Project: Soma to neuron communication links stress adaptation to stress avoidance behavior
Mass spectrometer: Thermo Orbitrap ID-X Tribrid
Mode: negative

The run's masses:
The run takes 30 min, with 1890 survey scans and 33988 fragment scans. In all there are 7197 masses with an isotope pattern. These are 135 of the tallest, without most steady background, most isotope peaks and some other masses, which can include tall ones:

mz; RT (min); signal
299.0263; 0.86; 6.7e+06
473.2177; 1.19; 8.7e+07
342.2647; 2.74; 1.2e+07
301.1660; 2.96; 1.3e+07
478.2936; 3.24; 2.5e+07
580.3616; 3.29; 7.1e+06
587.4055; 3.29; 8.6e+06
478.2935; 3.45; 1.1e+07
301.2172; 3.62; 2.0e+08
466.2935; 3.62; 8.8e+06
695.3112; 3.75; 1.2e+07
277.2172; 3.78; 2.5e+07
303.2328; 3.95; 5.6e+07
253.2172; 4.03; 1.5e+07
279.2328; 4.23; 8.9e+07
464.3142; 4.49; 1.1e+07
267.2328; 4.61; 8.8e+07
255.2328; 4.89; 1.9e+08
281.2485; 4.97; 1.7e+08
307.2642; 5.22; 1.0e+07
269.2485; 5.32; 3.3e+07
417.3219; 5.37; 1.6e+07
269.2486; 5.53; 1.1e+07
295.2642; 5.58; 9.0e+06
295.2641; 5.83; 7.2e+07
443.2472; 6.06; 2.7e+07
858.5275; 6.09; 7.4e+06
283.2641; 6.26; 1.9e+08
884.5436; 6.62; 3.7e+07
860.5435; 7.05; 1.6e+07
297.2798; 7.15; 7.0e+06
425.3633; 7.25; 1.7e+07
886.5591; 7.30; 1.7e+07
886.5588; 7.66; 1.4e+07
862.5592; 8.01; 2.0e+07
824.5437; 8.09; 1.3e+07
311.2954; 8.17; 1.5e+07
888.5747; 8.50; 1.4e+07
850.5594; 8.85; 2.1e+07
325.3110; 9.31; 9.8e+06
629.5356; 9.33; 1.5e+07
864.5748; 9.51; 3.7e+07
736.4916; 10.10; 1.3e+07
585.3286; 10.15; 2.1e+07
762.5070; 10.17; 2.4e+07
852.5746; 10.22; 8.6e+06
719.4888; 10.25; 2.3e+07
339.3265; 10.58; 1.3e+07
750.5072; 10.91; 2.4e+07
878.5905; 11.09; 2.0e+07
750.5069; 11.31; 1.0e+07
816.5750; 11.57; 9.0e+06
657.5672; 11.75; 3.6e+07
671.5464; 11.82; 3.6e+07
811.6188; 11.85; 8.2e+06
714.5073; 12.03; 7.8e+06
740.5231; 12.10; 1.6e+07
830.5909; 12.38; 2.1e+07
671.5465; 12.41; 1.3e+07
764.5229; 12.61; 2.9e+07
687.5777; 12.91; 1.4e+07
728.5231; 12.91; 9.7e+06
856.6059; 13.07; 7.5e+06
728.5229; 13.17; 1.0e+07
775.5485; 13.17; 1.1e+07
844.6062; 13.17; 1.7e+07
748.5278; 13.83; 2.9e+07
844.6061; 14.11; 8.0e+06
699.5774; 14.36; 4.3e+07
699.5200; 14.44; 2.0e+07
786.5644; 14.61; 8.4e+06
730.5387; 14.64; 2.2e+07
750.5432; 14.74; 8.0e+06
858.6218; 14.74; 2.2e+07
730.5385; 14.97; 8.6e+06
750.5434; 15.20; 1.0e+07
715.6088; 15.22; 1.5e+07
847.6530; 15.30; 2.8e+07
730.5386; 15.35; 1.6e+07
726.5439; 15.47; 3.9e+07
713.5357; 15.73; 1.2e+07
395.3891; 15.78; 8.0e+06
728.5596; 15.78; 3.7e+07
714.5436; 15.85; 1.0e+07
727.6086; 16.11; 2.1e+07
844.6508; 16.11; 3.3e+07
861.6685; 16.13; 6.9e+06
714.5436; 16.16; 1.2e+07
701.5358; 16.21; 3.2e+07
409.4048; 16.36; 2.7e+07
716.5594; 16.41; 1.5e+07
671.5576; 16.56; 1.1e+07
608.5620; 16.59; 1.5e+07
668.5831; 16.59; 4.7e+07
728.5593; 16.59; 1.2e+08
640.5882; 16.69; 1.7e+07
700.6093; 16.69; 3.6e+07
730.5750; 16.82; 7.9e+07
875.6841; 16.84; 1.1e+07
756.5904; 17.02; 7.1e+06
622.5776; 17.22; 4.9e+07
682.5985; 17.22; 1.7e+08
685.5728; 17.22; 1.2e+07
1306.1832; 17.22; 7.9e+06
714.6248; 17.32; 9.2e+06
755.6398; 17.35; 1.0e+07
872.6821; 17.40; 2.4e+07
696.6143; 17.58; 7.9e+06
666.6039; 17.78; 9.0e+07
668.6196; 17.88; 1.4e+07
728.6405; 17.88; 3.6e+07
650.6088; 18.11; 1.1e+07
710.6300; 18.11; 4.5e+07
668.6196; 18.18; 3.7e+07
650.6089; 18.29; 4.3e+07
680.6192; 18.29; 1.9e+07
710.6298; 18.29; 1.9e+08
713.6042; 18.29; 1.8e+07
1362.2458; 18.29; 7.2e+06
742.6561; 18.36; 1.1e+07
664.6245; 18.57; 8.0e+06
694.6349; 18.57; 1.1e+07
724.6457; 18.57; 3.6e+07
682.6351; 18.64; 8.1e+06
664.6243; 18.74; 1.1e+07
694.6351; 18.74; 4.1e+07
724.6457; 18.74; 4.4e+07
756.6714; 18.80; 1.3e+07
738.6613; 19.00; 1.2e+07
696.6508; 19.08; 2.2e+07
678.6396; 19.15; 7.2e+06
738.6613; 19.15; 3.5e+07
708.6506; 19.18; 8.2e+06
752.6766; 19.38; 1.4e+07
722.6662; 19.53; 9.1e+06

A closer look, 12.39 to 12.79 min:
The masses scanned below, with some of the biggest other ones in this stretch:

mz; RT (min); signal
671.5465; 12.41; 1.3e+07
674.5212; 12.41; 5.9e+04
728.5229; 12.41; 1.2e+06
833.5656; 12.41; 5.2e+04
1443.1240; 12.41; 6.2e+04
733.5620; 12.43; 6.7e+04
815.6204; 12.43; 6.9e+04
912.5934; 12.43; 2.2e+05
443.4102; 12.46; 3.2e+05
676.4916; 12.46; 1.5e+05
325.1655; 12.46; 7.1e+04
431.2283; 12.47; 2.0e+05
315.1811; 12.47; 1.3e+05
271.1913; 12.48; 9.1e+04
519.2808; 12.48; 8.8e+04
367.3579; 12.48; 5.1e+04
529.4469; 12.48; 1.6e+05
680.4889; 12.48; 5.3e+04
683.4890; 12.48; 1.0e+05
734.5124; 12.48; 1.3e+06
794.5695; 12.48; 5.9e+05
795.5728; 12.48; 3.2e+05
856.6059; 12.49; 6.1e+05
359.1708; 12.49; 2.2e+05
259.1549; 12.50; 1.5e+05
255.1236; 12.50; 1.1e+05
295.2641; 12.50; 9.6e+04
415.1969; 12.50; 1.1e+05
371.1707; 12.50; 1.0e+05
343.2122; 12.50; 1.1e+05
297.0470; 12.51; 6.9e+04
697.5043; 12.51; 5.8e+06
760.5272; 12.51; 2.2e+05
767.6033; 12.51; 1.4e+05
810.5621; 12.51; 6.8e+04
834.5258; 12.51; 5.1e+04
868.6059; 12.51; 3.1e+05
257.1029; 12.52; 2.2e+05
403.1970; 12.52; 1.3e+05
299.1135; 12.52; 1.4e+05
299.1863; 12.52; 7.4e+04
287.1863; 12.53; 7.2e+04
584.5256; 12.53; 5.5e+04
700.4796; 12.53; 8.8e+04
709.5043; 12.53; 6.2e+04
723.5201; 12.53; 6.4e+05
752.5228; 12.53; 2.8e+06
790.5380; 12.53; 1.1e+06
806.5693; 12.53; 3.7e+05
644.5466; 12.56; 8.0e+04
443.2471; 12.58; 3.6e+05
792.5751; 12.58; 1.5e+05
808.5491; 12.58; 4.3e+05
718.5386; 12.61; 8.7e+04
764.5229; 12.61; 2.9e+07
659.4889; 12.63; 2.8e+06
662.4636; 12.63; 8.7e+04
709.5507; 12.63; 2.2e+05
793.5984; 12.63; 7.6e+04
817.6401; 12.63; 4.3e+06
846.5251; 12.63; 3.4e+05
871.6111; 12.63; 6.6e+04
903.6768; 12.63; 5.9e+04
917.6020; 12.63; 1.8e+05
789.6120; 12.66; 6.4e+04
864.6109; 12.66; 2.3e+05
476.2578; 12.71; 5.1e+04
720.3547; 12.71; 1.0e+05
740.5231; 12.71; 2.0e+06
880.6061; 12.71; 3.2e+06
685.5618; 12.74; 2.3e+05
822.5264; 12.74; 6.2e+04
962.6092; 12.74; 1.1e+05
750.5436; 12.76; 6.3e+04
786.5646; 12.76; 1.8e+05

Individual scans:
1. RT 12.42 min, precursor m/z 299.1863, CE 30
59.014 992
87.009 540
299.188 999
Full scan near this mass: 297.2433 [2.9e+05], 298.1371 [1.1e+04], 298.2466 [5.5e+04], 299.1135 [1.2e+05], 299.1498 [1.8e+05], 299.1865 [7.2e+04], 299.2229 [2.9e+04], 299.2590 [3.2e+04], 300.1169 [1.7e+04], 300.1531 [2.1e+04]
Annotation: Composition C16H27O5-; not identified further.
Peaks:
59.014 C2H3O2-
87.009 C3H3O3-
299.188 C16H27O5- precursor

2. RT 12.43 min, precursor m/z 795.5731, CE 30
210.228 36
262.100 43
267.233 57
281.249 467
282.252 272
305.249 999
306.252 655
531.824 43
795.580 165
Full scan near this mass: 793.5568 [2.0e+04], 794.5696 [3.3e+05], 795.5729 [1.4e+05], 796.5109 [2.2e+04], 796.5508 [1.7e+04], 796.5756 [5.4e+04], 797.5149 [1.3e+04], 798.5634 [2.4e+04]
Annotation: Tentatively PE-NMe2(20:3(5Z,8Z,11Z)/18:1(9Z)), CCCCCCCCC=CCC=CCC=CCCCC(=O)OCC(COP(=O)(O)OCCN(C)C)OC(=O)CCCCCCCC=CCCCCCCCC or a related isomer (C45H82NO8P, [M-H]-). Likely class: Glycerophospholipids. What was isolated is the M+1 isotope of that ion.

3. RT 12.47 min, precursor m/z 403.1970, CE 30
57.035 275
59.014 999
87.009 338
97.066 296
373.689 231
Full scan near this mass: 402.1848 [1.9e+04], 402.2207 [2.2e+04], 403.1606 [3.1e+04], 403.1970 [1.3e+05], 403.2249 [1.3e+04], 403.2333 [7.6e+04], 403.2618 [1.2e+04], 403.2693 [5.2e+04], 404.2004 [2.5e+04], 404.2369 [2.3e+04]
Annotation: Composition C19H31O9-; not identified further.
Peaks:
57.035 C3H5O-
59.014 C2H3O2-
87.009 C3H3O3-
97.066 C6H9O-

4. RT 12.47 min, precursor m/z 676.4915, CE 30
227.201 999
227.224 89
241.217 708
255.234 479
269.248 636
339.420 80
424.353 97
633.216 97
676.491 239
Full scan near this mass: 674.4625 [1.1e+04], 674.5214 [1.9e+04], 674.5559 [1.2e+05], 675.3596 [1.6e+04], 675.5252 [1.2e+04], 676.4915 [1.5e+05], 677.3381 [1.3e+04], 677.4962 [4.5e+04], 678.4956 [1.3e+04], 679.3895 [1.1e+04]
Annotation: C36H71NO8P-; most likely C36H72NO8P as [M-H]-. No structure assigned.
Peaks:
227.201 C14H27O2-
241.217 C15H29O2-
255.234 C16H31O2-
269.248 C17H33O2-
676.491 C36H71NO8P- precursor

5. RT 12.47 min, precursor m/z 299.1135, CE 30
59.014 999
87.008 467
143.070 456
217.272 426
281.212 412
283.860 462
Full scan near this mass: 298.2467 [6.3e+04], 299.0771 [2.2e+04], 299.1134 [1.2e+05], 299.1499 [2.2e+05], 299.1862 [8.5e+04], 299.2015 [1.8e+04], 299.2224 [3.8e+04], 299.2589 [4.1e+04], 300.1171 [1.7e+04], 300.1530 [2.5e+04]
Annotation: Tentative composition C14H19O7-. This scan alone may not settle the call. The spectrum may be mixed.

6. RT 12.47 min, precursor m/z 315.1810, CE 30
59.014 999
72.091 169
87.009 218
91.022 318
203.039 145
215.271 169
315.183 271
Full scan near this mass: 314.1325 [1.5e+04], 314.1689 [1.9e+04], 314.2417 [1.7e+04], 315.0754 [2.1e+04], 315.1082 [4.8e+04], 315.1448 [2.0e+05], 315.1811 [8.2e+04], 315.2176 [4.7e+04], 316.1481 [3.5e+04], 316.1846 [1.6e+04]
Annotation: Composition C16H27O6-; not identified further. This scan alone may not settle the call. The spectrum may be mixed.
Peaks:
59.014 C2H3O2-
87.009 C3H3O3-
315.183 C16H27O6- precursor

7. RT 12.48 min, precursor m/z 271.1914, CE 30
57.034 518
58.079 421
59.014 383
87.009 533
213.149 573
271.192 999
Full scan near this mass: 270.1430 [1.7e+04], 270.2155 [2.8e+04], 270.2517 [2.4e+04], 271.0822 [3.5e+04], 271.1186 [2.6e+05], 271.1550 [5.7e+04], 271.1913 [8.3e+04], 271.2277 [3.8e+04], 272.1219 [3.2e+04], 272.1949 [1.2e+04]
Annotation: Composition C15H27O4-; not identified further.
Peaks:
57.034 C3H5O-
59.014 C2H3O2-
87.009 C3H3O3-
213.149 C12H21O3- loss of C3H6O
271.192 C15H27O4- precursor

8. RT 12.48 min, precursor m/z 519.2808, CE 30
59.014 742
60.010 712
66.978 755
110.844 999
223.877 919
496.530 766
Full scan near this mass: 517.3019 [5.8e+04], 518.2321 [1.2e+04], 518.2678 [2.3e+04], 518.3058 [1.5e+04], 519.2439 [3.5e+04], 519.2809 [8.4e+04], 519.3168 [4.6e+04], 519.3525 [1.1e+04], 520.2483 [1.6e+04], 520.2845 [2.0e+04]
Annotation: Tentative composition C25H43O11-. This scan alone may not settle the call. Much of the strong signal is not assigned to this ion. The spectrum may be mixed.

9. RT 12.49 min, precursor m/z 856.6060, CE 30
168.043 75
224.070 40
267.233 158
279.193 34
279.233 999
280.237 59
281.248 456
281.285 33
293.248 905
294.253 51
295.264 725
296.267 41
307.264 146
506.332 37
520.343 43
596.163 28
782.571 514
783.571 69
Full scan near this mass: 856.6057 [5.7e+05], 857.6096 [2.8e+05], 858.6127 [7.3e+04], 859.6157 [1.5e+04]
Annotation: PC 37:3, C45H84NO8P, [M+CH3COO]-; phosphatidylcholine by its class-specific fragments.
Peaks:
168.043 C4H11NO4P-
224.070 C7H15NO5P-
267.233 C17H31O2-
279.233 C18H31O2-
281.248 C18H33O2-
293.248 C19H33O2-
295.264 C19H35O2-
307.264 C20H35O2-
782.571 C44H81NO8P- loss of C3H6O2

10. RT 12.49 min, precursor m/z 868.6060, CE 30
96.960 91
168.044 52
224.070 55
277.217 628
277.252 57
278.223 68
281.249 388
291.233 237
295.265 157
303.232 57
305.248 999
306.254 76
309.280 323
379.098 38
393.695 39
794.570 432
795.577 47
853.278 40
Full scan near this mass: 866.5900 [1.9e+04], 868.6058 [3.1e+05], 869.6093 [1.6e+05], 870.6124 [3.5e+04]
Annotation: [M+CH3COO]- of PC 38:4, C46H84NO8P (rule-based lipid annotation).
Peaks:
168.044 C4H11NO4P-
224.070 C7H15NO5P-
277.217 C18H29O2-
281.249 C18H33O2-
291.233 C19H31O2-
303.232 C20H31O2-
305.248 C20H33O2-
309.280 C20H37O2-
794.570 C45H81NO8P- loss of C3H6O2

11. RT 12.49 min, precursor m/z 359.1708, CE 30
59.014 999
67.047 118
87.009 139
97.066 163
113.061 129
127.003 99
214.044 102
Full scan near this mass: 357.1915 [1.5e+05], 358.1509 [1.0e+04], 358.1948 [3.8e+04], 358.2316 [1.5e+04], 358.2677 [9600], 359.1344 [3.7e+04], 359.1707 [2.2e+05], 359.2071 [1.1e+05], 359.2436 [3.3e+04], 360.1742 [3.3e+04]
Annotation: Composition C17H27O8-; not identified further.
Peaks:
59.014 C2H3O2-
87.009 C3H3O3-
97.066 C6H9O-
113.061 C6H9O2-
127.003 C5H3O4-

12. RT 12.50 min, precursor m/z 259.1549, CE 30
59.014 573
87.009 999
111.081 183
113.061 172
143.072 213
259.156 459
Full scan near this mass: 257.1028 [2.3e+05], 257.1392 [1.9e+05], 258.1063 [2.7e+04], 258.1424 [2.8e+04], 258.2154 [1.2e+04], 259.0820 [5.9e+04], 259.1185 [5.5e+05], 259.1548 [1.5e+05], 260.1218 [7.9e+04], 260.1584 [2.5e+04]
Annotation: Composition C13H23O5-; not identified further.
Peaks:
59.014 C2H3O2-
87.009 C3H3O3-
111.081 C7H11O-
113.061 C6H9O2-
143.072 C7H11O3-
259.156 C13H23O5- precursor

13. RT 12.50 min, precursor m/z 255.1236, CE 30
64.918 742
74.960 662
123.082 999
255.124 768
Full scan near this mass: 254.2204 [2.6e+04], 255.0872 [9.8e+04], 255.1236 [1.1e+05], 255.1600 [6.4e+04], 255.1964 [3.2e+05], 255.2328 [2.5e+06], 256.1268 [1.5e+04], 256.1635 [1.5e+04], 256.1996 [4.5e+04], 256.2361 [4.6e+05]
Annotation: Composition C13H19O5-; not identified further. The spectrum may be mixed.

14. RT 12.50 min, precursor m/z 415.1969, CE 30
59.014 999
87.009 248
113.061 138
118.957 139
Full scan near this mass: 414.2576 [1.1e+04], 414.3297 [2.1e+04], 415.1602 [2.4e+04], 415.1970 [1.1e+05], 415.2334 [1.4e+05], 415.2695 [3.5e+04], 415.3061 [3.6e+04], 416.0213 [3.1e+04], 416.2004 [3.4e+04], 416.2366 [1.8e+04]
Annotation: Composition C20H31O9-; not identified further.
Peaks:
59.014 C2H3O2-
87.009 C3H3O3-
113.061 C6H9O2-

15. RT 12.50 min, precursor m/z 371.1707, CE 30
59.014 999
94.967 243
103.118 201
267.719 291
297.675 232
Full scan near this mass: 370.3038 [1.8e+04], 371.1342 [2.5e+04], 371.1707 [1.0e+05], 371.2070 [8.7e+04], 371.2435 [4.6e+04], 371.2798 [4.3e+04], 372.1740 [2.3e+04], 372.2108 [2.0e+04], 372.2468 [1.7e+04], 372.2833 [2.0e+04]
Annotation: Tentative composition C18H27O8-. The spectrum may be mixed.
Peaks:
59.014 C2H3O2-

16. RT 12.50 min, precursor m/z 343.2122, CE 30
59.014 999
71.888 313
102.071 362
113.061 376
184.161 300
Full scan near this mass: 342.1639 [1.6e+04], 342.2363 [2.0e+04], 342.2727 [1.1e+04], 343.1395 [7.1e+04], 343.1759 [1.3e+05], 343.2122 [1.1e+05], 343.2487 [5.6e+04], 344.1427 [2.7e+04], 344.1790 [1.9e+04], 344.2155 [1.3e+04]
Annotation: Composition C18H31O6-; not identified further.
Peaks:
59.014 C2H3O2-
113.061 C6H9O2-

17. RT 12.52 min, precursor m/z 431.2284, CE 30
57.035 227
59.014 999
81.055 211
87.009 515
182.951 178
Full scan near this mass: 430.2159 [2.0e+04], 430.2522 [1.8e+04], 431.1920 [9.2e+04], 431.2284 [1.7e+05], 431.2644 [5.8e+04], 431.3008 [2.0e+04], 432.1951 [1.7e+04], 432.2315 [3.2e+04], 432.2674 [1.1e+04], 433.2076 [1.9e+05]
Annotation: Tentative composition C21H35O9-. The spectrum may be mixed.
Peaks:
57.035 C3H5O-
59.014 C2H3O2-
87.009 C3H3O3-

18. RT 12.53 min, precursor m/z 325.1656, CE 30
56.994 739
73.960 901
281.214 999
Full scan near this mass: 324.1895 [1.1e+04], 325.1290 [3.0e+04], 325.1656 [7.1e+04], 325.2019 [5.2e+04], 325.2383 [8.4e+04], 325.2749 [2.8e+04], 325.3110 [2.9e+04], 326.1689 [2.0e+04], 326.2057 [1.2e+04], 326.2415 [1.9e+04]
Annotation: Tentative composition C17H25O6-. This scan alone may not settle the call. The spectrum may be mixed.

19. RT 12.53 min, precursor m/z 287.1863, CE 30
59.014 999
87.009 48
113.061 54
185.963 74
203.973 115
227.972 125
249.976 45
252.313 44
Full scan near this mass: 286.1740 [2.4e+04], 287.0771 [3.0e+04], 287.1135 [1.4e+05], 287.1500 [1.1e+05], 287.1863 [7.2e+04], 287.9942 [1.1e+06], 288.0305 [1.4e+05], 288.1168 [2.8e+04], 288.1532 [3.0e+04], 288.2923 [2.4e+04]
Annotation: Tentative composition C15H27O5-. This ion alone may not settle the call. The spectrum may be mixed.
Peaks:
59.014 C2H3O2-
87.009 C3H3O3-
113.061 C6H9O2-

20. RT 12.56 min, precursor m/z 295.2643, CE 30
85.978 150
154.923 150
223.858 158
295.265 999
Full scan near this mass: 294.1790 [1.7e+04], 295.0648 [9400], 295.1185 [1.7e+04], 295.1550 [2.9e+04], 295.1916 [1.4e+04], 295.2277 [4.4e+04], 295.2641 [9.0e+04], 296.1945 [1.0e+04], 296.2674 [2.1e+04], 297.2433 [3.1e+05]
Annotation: Composition C19H35O2-; not identified further. Possibly formed in the source. The spectrum may be mixed.

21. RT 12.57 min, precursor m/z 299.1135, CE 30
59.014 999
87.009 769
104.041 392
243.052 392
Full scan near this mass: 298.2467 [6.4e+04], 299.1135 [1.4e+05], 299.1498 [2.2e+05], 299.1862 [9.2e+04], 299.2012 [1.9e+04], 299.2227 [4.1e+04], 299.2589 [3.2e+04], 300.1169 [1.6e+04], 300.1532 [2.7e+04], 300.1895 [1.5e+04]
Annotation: Tentative composition C14H19O7-. The spectrum may be mixed.
Peaks:
59.014 C2H3O2-
87.009 C3H3O3-
243.052 C10H11O7- loss of C4H8

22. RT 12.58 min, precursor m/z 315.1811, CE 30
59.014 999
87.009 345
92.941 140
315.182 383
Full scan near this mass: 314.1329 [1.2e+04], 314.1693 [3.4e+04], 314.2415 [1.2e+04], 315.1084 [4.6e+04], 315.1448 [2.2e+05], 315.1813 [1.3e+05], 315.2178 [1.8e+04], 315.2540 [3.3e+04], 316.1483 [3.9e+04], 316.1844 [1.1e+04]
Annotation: Tentative composition C16H27O6-. The spectrum may be mixed.
Peaks:
59.014 C2H3O2-
87.009 C3H3O3-
315.182 C16H27O6- precursor

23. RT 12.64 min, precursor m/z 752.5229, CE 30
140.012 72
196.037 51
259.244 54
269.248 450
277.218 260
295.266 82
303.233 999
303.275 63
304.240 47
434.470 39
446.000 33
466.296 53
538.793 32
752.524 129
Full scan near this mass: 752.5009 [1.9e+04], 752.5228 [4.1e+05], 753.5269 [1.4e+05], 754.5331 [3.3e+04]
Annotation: The fragments point to phosphatidylethanolamine: PE 17:0_20:4, C42H76NO8P, [M-H]-.
Peaks:
140.012 C2H7NO4P-
196.037 C5H11NO5P-
259.244 C19H31-
269.248 C17H33O2-
277.218 C18H29O2-
303.233 C20H31O2-
752.524 C42H75NO8P- precursor

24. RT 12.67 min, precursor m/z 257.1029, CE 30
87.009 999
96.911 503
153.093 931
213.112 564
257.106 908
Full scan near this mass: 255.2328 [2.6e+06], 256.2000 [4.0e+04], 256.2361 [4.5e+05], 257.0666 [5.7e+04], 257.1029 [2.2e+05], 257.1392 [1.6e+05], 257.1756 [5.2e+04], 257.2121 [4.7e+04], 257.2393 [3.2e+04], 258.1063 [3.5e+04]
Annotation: Composition C12H17O6-; not identified further.
Peaks:
87.009 C3H3O3-
153.093 C9H13O2-
Possible structures for C12H18O6 [M-H]- (probability):
2,7-diacetyloctanedioic acid, CC(=O)C(CCCCC(C(C)=O)C(=O)O)C(=O)O: 0.18
C=CC(=O)OOC(=O)C(C)=CC(O)(O)C(C)(C)C: 0.03
other: 0.79

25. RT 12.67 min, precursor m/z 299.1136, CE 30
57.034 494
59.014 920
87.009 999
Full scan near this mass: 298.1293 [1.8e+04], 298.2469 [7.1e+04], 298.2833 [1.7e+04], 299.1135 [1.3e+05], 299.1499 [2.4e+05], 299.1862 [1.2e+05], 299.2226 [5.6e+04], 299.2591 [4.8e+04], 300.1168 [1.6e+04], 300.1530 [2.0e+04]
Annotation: Composition C14H19O7-; not identified further.
Peaks:
57.034 C3H5O-
59.014 C2H3O2-
87.009 C3H3O3-

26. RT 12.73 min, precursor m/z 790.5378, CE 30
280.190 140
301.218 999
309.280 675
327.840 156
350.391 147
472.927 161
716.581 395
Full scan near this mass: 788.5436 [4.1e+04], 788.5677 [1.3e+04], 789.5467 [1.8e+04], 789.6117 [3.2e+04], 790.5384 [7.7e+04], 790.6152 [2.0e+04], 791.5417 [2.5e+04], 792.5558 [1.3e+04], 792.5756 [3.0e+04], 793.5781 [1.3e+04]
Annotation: Composition C45H77NO8P-; not identified further.
Peaks:
301.218 C20H29O2-
309.280 C20H37O2-

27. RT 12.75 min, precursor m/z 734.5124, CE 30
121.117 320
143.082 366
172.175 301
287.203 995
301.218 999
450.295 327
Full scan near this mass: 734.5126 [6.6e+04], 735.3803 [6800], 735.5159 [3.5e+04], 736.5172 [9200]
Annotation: Tentatively the lipid PC O-34:6 (C42H74NO7P, [M-H]-).
Peaks:
301.218 C20H29O2-

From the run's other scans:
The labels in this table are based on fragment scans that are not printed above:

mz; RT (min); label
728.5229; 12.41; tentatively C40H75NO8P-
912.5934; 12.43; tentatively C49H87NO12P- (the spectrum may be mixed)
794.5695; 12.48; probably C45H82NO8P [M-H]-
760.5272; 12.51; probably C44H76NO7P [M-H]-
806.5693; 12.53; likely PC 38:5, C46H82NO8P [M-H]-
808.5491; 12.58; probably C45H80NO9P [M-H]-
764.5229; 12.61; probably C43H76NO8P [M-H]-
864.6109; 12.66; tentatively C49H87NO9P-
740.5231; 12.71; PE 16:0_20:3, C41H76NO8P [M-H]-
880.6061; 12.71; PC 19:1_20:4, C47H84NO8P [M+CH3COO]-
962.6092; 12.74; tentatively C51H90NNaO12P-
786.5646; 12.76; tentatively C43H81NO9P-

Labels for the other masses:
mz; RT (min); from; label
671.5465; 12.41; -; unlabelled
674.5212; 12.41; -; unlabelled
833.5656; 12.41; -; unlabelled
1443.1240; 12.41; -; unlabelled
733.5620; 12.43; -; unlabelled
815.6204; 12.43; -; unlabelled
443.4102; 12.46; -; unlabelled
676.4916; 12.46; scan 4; probably C36H72NO8P [M-H]-
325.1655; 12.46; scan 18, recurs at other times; tentatively C17H25O6- (the spectrum may be mixed) (perhaps background, or a peak's tail)
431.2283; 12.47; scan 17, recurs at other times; tentatively C21H35O9- (the spectrum may be mixed) (perhaps background, or a peak's tail)
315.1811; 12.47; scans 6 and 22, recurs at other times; probably C16H27O6- (the spectrum may be mixed) (perhaps background, or a peak's tail)
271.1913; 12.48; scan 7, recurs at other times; C15H27O4- (perhaps background, or a peak's tail)
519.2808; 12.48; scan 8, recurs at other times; tentatively C25H43O11- (the spectrum may be mixed) (perhaps background, or a peak's tail)
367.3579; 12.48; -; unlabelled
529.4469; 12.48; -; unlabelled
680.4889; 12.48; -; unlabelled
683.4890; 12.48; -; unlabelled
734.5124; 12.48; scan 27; tentatively PC O-34:6, C42H74NO7P [M-H]-
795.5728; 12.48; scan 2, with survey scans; probably an isotope peak of 794.5695
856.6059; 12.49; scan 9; PC 37:3, C45H84NO8P [M+CH3COO]-
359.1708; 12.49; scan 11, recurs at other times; C17H27O8- (perhaps background, or a peak's tail)
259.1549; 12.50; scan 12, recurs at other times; C13H23O5- (perhaps background, or a peak's tail)
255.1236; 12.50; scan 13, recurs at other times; probably C13H19O5- (the spectrum may be mixed) (perhaps background, or a peak's tail)
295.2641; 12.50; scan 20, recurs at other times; probably C19H35O2- (the spectrum may be mixed) (perhaps background, or a peak's tail)
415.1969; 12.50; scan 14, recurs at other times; C20H31O9- (perhaps background, or a peak's tail)
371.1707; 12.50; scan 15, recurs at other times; tentatively C18H27O8- (the spectrum may be mixed) (perhaps background, or a peak's tail)
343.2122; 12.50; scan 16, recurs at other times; C18H31O6- (perhaps background, or a peak's tail)
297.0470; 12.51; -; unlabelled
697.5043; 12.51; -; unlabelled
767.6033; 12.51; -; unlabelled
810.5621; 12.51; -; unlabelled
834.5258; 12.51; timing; probably [M-H+CH3COONa]- of the molecule that gives 752.5228 (PE 17:0_20:4)
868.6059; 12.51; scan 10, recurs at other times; PC 38:4, C46H84NO8P [M+CH3COO]- (perhaps background, or a peak's tail)
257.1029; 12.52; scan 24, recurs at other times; C12H17O6- (perhaps background, or a peak's tail)
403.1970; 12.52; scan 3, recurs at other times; C19H31O9- (perhaps background, or a peak's tail)
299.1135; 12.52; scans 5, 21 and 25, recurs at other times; tentatively C14H19O7- (the spectrum may be mixed) (perhaps background, or a peak's tail)
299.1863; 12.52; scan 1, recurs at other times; C16H27O5- (perhaps background, or a peak's tail)
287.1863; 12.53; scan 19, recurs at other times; tentatively C15H27O5- (the spectrum may be mixed) (perhaps background, or a peak's tail)
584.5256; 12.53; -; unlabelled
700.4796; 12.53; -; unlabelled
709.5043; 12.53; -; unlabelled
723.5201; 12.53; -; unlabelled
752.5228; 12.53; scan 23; PE 17:0_20:4, C42H76NO8P [M-H]-
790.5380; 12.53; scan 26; C45H77NO8P-
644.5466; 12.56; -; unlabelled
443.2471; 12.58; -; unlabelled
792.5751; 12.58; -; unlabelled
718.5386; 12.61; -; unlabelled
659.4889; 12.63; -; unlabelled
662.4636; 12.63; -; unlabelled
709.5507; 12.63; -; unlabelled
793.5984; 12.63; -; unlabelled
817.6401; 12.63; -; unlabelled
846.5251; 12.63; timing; probably [M-H+CH3COONa]- of the molecule that gives 764.5229 (C43H76NO8P)
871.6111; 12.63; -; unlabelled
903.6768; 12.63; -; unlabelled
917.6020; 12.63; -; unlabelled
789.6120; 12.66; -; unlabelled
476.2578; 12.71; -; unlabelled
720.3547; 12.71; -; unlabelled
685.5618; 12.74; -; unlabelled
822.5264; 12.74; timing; probably [M-H+CH3COONa]- of the molecule that gives 740.5231 (PE 16:0_20:3)
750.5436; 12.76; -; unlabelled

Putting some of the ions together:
- At 12.53 min, 2 masses probably come from one molecule, PE 17:0_20:4 (C42H76NO8P): 752.5228 [M-H]- and 834.5258 [M-H+CH3COONa]-.
- At 12.61 min, 2 masses probably come from one molecule, C43H76NO8P: 764.5229 [M-H]- and 846.5251 [M-H+CH3COONa]-.
- At 12.71 min, 2 masses probably come from one molecule, PE 16:0_20:3 (C41H76NO8P): 740.5231 [M-H]- and 822.5264 [M-H+CH3COONa]-.